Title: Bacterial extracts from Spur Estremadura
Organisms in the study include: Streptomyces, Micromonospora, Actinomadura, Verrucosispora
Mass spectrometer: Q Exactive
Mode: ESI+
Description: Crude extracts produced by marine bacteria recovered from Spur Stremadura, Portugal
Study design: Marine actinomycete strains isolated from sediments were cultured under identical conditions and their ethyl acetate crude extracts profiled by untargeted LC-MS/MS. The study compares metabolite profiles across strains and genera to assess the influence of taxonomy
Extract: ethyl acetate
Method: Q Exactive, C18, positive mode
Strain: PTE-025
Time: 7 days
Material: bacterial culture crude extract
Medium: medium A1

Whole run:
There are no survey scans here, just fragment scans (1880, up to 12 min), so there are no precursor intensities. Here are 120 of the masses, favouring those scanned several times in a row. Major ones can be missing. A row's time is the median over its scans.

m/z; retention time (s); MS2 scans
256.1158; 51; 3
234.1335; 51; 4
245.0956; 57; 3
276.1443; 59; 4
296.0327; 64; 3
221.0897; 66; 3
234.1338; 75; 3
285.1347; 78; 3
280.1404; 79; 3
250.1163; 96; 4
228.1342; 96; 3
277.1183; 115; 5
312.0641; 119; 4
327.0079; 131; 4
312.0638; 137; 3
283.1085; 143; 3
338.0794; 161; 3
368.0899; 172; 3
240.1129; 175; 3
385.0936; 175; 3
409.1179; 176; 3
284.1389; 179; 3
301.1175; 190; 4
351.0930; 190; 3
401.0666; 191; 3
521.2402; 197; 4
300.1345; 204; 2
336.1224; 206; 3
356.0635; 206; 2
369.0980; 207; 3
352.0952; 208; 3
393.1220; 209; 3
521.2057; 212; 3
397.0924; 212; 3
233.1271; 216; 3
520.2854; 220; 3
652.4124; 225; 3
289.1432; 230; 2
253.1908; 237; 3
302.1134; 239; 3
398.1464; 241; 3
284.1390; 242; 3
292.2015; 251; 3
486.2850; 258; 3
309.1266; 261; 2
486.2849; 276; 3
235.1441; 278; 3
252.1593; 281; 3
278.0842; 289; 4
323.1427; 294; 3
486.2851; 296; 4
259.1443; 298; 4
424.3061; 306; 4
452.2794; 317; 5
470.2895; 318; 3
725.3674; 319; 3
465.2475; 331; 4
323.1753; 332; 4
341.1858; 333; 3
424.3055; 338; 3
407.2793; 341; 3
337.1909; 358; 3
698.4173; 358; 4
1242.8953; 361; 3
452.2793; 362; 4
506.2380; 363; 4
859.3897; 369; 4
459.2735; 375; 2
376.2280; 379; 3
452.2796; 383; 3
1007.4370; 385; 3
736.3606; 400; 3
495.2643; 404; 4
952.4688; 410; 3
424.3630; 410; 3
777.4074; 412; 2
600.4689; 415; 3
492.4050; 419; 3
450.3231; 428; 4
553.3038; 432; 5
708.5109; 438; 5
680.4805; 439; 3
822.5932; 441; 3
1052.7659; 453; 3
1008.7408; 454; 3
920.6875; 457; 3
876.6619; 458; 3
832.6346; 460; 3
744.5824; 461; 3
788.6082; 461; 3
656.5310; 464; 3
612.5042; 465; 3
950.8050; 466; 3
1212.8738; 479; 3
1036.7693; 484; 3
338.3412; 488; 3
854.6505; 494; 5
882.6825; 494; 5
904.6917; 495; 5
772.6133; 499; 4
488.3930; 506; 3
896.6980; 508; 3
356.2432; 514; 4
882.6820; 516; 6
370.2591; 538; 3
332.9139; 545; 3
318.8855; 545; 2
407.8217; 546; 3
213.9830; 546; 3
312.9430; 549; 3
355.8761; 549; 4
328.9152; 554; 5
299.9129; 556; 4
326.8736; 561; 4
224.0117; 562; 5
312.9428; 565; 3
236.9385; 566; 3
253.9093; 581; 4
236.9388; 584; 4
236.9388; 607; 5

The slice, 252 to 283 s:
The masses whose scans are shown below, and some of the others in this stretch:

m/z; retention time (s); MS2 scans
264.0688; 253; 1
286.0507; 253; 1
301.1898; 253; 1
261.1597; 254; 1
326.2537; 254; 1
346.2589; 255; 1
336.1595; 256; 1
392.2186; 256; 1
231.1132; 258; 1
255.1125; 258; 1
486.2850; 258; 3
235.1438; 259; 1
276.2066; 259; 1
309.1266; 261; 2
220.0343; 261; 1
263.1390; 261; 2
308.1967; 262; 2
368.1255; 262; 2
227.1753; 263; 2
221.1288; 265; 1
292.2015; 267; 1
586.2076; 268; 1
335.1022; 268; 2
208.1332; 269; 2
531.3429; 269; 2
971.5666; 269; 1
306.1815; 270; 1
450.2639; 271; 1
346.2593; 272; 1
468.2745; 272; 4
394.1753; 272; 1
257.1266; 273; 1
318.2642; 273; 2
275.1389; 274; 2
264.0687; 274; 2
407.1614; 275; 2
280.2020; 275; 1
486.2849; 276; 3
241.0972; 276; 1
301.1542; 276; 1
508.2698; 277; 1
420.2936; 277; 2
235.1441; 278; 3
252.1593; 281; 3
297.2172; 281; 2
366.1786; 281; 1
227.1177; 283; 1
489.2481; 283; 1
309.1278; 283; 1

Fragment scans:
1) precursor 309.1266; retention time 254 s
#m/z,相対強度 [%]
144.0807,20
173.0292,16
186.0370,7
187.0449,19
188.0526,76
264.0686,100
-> Losses from the precursor: C2H7N to 264.0686. Ranked ion formulas (unconfirmed): C15H21N2O3S+ 0.76. The first would be C15H20N2O3S as [M+H]+. Under C15H21N2O3S+: assigned ions: 264.0686 C13H14NO3S+, 188.0526 C11H10NS+, 144.0807 C10H10N+.

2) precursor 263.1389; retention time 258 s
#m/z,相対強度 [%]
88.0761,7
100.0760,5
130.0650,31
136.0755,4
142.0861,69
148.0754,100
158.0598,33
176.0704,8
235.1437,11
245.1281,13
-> Ion formula C14H19N2O3+; adduct and structure open.
Peaks:
- m/z 245.1281 C14H17N2O2+
- m/z 235.1437 C13H19N2O2+
- m/z 176.0704 C10H10NO2+
- m/z 158.0598 C10H8NO+
- m/z 148.0754 C9H10NO+
- m/z 142.0861 C7H12NO2+
- m/z 136.0755 C8H10NO+
- m/z 130.0650 C9H8N+
- m/z 100.0760 C5H10NO+
- m/z 88.0761 C4H10NO+

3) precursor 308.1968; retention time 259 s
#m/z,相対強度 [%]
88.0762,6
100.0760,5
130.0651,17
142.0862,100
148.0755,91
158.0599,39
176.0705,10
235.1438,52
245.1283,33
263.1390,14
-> Best ion formula, uncertain: C16H26N3O3+.
Peaks:
- m/z 263.1390 C14H19N2O3+
- m/z 245.1283 C14H17N2O2+
- m/z 235.1438 C13H19N2O2+
- m/z 176.0705 C10H10NO2+
- m/z 158.0599 C10H8NO+
- m/z 148.0755 C9H10NO+
- m/z 142.0862 C7H12NO2+
- m/z 130.0651 C9H8N+
- m/z 100.0760 C5H10NO+
- m/z 88.0762 C4H10NO+

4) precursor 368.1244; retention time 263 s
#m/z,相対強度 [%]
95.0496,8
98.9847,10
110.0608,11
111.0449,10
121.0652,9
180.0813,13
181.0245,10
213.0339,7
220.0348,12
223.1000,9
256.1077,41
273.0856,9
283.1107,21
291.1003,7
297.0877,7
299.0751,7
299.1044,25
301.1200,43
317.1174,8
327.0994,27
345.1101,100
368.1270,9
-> Low-mass fragments fit 121.0652 C8H9O+, 111.0449 C6H7O2+, 110.0608 C6H8NO+, 95.0496 C6H7O+.

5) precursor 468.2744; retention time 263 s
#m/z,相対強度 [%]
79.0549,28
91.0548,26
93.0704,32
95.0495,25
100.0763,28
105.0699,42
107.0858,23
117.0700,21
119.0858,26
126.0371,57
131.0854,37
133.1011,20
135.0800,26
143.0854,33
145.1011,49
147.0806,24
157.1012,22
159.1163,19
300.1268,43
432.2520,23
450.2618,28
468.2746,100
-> Ion formula C28H38NO5+; adduct and structure open.
Peaks:
- m/z 468.2746 precursor
- m/z 450.2618 C28H36NO4+
- m/z 432.2520 C28H34NO3+
- m/z 159.1163 C12H15+
- m/z 157.1012 C12H13+
- m/z 147.0806 C10H11O+
- m/z 145.1011 C11H13+
- m/z 143.0854 C11H11+
- m/z 135.0800 C9H11O+
- m/z 133.1011 C10H13+
- m/z 131.0854 C10H11+
- m/z 119.0858 C9H11+
- m/z 117.0700 C9H9+
- m/z 107.0858 C8H11+
- m/z 105.0699 C8H9+
- m/z 100.0763 C5H10NO+
- m/z 95.0495 C6H7O+
- m/z 93.0704 C7H9+
- m/z 91.0548 C7H7+
- m/z 79.0549 C6H7+
Candidates for C28H39NO6 [M+H-H2O]+, with the chance of each:
- 0.10 Dracolactam B, CC1=CC=CC2OC(CC2O)C(O)C(O)C(C)C=CC=CC=CC(=O)NC(C)CC(O)C=CC=C1
- 0.90 not listed

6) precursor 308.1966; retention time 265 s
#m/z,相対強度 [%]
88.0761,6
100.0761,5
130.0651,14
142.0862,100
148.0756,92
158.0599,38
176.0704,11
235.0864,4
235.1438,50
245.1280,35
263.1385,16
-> Best ion formula, uncertain: C16H26N3O3+.
Peaks:
- m/z 263.1385 C14H19N2O3+
- m/z 245.1280 C14H17N2O2+
- m/z 235.1438 C13H19N2O2+
- m/z 176.0704 C10H10NO2+
- m/z 158.0599 C10H8NO+
- m/z 148.0756 C9H10NO+
- m/z 142.0862 C7H12NO2+
- m/z 130.0651 C9H8N+
- m/z 100.0761 C5H10NO+
- m/z 88.0761 C4H10NO+

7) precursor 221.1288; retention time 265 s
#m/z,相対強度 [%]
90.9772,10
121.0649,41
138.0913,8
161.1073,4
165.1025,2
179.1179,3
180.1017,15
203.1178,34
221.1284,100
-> Ion formula C12H17N2O2+; adduct and structure open.
Peaks:
- m/z 221.1284 precursor
- m/z 203.1178 C12H15N2O+
- m/z 180.1017 C10H14NO2+
- m/z 179.1179 C10H15N2O+
- m/z 165.1025 C9H13N2O+
- m/z 161.1073 C10H13N2+
- m/z 138.0913 C8H12NO+
- m/z 121.0649 C8H9O+

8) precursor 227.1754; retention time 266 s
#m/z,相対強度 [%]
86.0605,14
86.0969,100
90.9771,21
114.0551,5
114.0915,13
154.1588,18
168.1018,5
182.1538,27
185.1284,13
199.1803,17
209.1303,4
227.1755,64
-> Ion C12H23N2O2+, likely [M+H]+ of C12H22N2O2; structure open. Likely class: Carboxylic acids and derivatives.
Peaks:
- m/z 227.1755 precursor
- m/z 199.1803 C11H23N2O+
- m/z 185.1284 C9H17N2O2+
- m/z 182.1538 C11H20NO+
- m/z 168.1018 C9H14NO2+
- m/z 154.1588 C10H20N+
- m/z 114.0915 C6H12NO+
- m/z 114.0551 C5H8NO2+
- m/z 86.0969 C5H12N+
- m/z 86.0605 C4H8NO+
Candidates for C12H22N2O2 [M+H]+, with the chance of each:
- 0.44 Cyclo(L-leucyl-leucyl), CC(C)CC1NC(=O)C(CC(C)C)NC1=O
- 0.10 Cyclo-(Leu-Ile), CCC(C)C1N=C(O)C(CC(C)C)N=C1O
- 0.06 cyclo(L-isoleucyl-isoleucyl), CCC(C)C1NC(=O)C(C(C)CC)NC1=O
- 0.40 not listed

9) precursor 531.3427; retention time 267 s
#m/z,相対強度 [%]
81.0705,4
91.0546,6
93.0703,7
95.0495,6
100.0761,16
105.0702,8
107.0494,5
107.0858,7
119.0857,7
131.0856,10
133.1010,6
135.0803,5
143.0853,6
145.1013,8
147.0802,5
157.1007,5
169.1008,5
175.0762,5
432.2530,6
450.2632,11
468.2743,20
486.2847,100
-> Ion formula C30H47N2O6+; adduct and structure open.
Peaks:
- m/z 486.2847 C28H40NO6+
- m/z 468.2743 C28H38NO5+
- m/z 450.2632 C28H36NO4+
- m/z 432.2530 C28H34NO3+
- m/z 175.0762 C11H11O2+
- m/z 169.1008 C13H13+
- m/z 157.1007 C12H13+
- m/z 147.0802 C10H11O+
- m/z 145.1013 C11H13+
- m/z 143.0853 C11H11+
- m/z 135.0803 C9H11O+
- m/z 133.1010 C10H13+
- m/z 131.0856 C10H11+
- m/z 119.0857 C9H11+
- m/z 107.0858 C8H11+
- m/z 107.0494 C7H7O+
- m/z 105.0702 C8H9+
- m/z 100.0761 C5H10NO+
- m/z 95.0495 C6H7O+
- m/z 93.0703 C7H9+
- m/z 91.0546 C7H7+
- m/z 81.0705 C6H9+

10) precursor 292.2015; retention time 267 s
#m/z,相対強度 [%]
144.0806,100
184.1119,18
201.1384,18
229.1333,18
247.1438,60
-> Losses from the precursor: C2H7N to 247.1438, C3H9NO2 to 201.1384. Ranked ion formulas (unconfirmed): C16H26N3O2+ 0.85. Under C16H26N3O2+: fragment formulas: 247.1438 C14H19N2O2+, 229.1333 C14H17N2O+, 201.1384 C13H17N2+, 184.1119 C13H14N+, 144.0806 C10H10N+.

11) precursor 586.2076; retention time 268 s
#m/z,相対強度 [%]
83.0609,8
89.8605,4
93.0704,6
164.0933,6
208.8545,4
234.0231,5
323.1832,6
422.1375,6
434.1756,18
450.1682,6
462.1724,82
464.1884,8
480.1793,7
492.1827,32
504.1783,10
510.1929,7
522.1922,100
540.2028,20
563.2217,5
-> Losses from the precursor: CH2O2 to 540.2028, CH2O2 + H2O to 522.1922. Low-mass fragments fit 93.0704 C7H9+, 83.0609 C4H7N2+.

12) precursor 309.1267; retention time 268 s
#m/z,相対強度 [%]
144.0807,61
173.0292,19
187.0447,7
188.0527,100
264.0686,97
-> Losses from the precursor: C2H7N to 264.0686. Ranked ion formulas (unconfirmed): C15H21N2O3S+ 0.80. The first would be C15H20N2O3S as [M+H]+. Under C15H21N2O3S+: fragment formulas: 264.0686 C13H14NO3S+, 188.0527 C11H10NS+, 144.0807 C10H10N+.

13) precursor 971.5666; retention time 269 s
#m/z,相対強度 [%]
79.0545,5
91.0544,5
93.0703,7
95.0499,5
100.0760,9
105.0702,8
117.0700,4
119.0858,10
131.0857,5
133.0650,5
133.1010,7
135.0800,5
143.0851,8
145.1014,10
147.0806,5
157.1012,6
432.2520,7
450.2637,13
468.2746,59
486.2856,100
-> Possibly a dimer of the ion at 486.2856. Low-mass fragments fit 157.1012 C12H13+, 145.1014 C11H13+, 143.0851 C11H11+, 133.1010 C10H13+, 119.0858 C9H11+, 105.0702 C8H9+, 100.0760 C5H10NO+, 93.0703 C7H9+.

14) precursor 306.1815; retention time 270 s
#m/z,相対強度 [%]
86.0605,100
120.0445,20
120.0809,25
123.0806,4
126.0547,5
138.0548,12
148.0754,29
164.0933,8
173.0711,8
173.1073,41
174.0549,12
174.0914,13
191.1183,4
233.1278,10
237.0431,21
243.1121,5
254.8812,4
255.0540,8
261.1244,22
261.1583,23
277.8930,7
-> Best ion formula, uncertain: C16H24N3O3+.
Peaks:
- m/z 261.1244 C14H17N2O3+
- m/z 243.1121 C14H15N2O2+
- m/z 233.1278 C13H17N2O2+
- m/z 191.1183 C11H15N2O+
- m/z 174.0914 C11H12NO+
- m/z 174.0549 C10H8NO2+
- m/z 173.1073 C11H13N2+
- m/z 173.0711 C10H9N2O+
- m/z 148.0754 C9H10NO+
- m/z 138.0548 C7H8NO2+
- m/z 126.0547 C6H8NO2+
- m/z 123.0806 C8H11O+
- m/z 120.0809 C8H10N+
- m/z 120.0445 C7H6NO+
- m/z 86.0605 C4H8NO+

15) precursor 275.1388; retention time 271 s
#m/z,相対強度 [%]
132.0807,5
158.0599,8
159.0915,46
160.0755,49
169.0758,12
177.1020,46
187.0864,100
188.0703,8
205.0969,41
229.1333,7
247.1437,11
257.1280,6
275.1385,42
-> Ion C15H19N2O3+, likely [M+H]+ of C15H18N2O3; structure open.
Peaks:
- m/z 275.1385 precursor
- m/z 257.1280 C15H17N2O2+
- m/z 247.1437 C14H19N2O2+
- m/z 229.1333 C14H17N2O+
- m/z 205.0969 C11H13N2O2+
- m/z 188.0703 C11H10NO2+
- m/z 187.0864 C11H11N2O+
- m/z 177.1020 C10H13N2O+
- m/z 169.0758 C11H9N2+
- m/z 160.0755 C10H10NO+
- m/z 159.0915 C10H11N2+
- m/z 158.0599 C10H8NO+
- m/z 132.0807 C9H10N+

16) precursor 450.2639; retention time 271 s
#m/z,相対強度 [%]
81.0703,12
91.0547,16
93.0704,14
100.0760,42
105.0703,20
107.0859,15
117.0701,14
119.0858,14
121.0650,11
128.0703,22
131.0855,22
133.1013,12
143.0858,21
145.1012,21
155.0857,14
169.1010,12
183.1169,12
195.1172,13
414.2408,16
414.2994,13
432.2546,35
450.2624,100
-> Best ion formula, uncertain: C28H36NO4+.
Peaks:
- m/z 450.2624 precursor
- m/z 432.2546 C28H34NO3+
- m/z 414.2408 C28H32NO2+
- m/z 195.1172 C15H15+
- m/z 183.1169 C14H15+
- m/z 169.1010 C13H13+
- m/z 155.0857 C12H11+
- m/z 145.1012 C11H13+
- m/z 143.0858 C11H11+
- m/z 133.1013 C10H13+
- m/z 131.0855 C10H11+
- m/z 128.0703 C6H10NO2+
- m/z 121.0650 C8H9O+
- m/z 119.0858 C9H11+
- m/z 117.0701 C9H9+
- m/z 107.0859 C8H11+
- m/z 105.0703 C8H9+
- m/z 100.0760 C5H10NO+
- m/z 93.0704 C7H9+
- m/z 91.0547 C7H7+
- m/z 81.0703 C6H9+

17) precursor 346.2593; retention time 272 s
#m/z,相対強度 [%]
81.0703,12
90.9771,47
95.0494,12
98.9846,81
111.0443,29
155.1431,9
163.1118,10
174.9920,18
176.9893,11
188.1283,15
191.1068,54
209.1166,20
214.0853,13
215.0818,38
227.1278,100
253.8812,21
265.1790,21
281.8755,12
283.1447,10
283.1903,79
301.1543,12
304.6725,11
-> Best ion formula, uncertain: C18H36NO5+. The call may need more than this one scan. Much of the strong signal is not assigned to this ion.

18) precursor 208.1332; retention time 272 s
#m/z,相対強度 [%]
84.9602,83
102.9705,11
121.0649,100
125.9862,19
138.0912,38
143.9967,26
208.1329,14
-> Ion formula C12H18NO2+; adduct and structure open.

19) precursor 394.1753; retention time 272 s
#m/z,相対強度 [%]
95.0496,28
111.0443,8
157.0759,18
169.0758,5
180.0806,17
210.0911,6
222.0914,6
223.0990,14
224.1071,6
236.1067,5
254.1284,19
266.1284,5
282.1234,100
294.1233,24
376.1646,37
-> Ion C22H24N3O4+, likely [M+H]+ of C22H23N3O4; structure open.
Peaks:
- m/z 376.1646 C22H22N3O3+
- m/z 294.1233 C17H16N3O2+
- m/z 282.1234 C16H16N3O2+
- m/z 266.1284 C16H16N3O+
- m/z 254.1284 C15H16N3O+
- m/z 236.1067 C16H14NO+
- m/z 224.1071 C15H14NO+
- m/z 223.0990 C15H13NO+•
- m/z 222.0914 C15H12NO+
- m/z 210.0911 C14H12NO+
- m/z 180.0806 C13H10N+
- m/z 169.0758 C11H9N2+
- m/z 157.0759 C10H9N2+
- m/z 111.0443 C6H7O2+
- m/z 95.0496 C6H7O+

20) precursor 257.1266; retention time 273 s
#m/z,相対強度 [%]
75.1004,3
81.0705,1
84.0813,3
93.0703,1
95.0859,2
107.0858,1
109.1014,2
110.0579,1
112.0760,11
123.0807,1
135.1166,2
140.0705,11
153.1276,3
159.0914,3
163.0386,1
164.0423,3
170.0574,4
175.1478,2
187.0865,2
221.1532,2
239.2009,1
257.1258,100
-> Low-mass fragments fit 159.0914 C10H11N2+, 135.1166 C10H15+, 123.0807 C8H11O+, 112.0760 C6H10NO+, 109.1014 C8H13+, 107.0858 C8H11+, 95.0859 C7H11+, 93.0703 C7H9+, 84.0813 C5H10N+, 81.0705 C6H9+. Often a marker: 159.0914 (tryptophan immonium), 84.0813 (lysine or pipecolate immonium); isomers are possible.

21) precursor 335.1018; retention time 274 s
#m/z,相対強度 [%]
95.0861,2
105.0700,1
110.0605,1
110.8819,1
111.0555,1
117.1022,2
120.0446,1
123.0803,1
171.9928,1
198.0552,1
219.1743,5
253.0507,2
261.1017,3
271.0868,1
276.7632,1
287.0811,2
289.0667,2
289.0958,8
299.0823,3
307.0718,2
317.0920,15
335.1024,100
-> Ion formula C19H15N2O4+; adduct and structure open.
Peaks:
- m/z 335.1024 precursor
- m/z 317.0920 C19H13N2O3+
- m/z 307.0718 C17H11N2O4+
- m/z 299.0823 C19H11N2O2+
- m/z 289.0958 C18H13N2O2+
- m/z 287.0811 C18H11N2O2+
- m/z 271.0868 C18H11N2O+
- m/z 261.1017 C17H13N2O+
- m/z 253.0507 C15H9O4+
- m/z 198.0552 C12H8NO2+
- m/z 120.0446 C7H6NO+
- m/z 111.0555 C5H7N2O+
- m/z 110.0605 C6H8NO+
- m/z 105.0700 C8H9+

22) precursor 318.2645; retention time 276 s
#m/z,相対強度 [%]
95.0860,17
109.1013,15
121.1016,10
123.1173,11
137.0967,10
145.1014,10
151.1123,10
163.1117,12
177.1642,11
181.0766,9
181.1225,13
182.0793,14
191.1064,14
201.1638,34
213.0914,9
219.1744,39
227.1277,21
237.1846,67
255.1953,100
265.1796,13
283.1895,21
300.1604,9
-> Best ion formula, uncertain: C17H36NO4+.
Peaks:
- m/z 255.1953 C15H27O3+
- m/z 237.1846 C15H25O2+
- m/z 219.1744 C15H23O+
- m/z 201.1638 C15H21+
- m/z 163.1117 C11H15O+
- m/z 151.1123 C10H15O+
- m/z 145.1014 C11H13+
- m/z 137.0967 C9H13O+
- m/z 123.1173 C9H15+
- m/z 121.1016 C9H13+
- m/z 109.1013 C8H13+
- m/z 95.0860 C7H11+

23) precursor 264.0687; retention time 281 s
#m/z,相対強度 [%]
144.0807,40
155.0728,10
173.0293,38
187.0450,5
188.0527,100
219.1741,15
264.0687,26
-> Best ion formula, uncertain: C13H14NO3S+.
Peaks:
- m/z 264.0687 precursor
- m/z 188.0527 C11H10NS+
- m/z 173.0293 C10H7NS+•
- m/z 155.0728 C11H9N+•
- m/z 144.0807 C10H10N+

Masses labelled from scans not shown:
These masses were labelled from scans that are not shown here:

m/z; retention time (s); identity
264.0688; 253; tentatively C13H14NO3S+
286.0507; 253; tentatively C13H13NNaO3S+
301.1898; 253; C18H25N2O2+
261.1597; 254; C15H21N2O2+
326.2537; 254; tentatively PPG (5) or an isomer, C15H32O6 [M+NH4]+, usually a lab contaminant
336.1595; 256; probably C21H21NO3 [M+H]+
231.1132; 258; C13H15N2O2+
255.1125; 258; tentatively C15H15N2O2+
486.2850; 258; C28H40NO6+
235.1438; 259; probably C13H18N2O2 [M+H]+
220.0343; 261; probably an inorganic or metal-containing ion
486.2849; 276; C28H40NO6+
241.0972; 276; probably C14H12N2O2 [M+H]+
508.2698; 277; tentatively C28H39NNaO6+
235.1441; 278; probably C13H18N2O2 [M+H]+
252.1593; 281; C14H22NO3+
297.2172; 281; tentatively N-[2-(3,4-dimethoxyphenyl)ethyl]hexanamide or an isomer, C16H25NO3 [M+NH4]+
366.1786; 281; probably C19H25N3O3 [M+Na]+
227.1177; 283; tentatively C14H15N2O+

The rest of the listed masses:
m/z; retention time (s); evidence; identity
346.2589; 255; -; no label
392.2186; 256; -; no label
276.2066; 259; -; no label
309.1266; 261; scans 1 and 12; no label
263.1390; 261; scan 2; C14H19N2O3+
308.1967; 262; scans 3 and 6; tentatively C16H26N3O3+
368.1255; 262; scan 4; no label
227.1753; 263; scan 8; probably C12H22N2O2 [M+H]+
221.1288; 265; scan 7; C12H17N2O2+
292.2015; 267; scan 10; no label
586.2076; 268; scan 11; no label
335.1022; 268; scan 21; C19H15N2O4+
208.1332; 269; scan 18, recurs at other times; probably C12H18NO2+ (perhaps background, or a peak's tail)
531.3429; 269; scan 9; C30H47N2O6+
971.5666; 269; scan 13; no label
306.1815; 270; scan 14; tentatively C16H24N3O3+
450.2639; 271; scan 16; tentatively C28H36NO4+
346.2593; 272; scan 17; tentatively C18H36NO5+ (the spectrum may be mixed)
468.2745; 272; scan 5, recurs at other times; C28H38NO5+ (perhaps background, or a peak's tail)
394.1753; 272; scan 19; probably C22H23N3O4 [M+H]+
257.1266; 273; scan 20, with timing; probably [M+Na]+ of the molecule that gives 235.1441 (C13H18N2O2)
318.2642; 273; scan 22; tentatively C17H36NO4+
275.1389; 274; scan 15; probably C15H18N2O3 [M+H]+
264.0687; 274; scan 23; tentatively C13H14NO3S+
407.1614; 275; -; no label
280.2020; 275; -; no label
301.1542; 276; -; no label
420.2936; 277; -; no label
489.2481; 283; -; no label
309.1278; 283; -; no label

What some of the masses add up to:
- At 278 s, 2 masses probably come from one molecule, C13H18N2O2: 235.1441 [M+H]+ and 257.1266 [M+Na]+.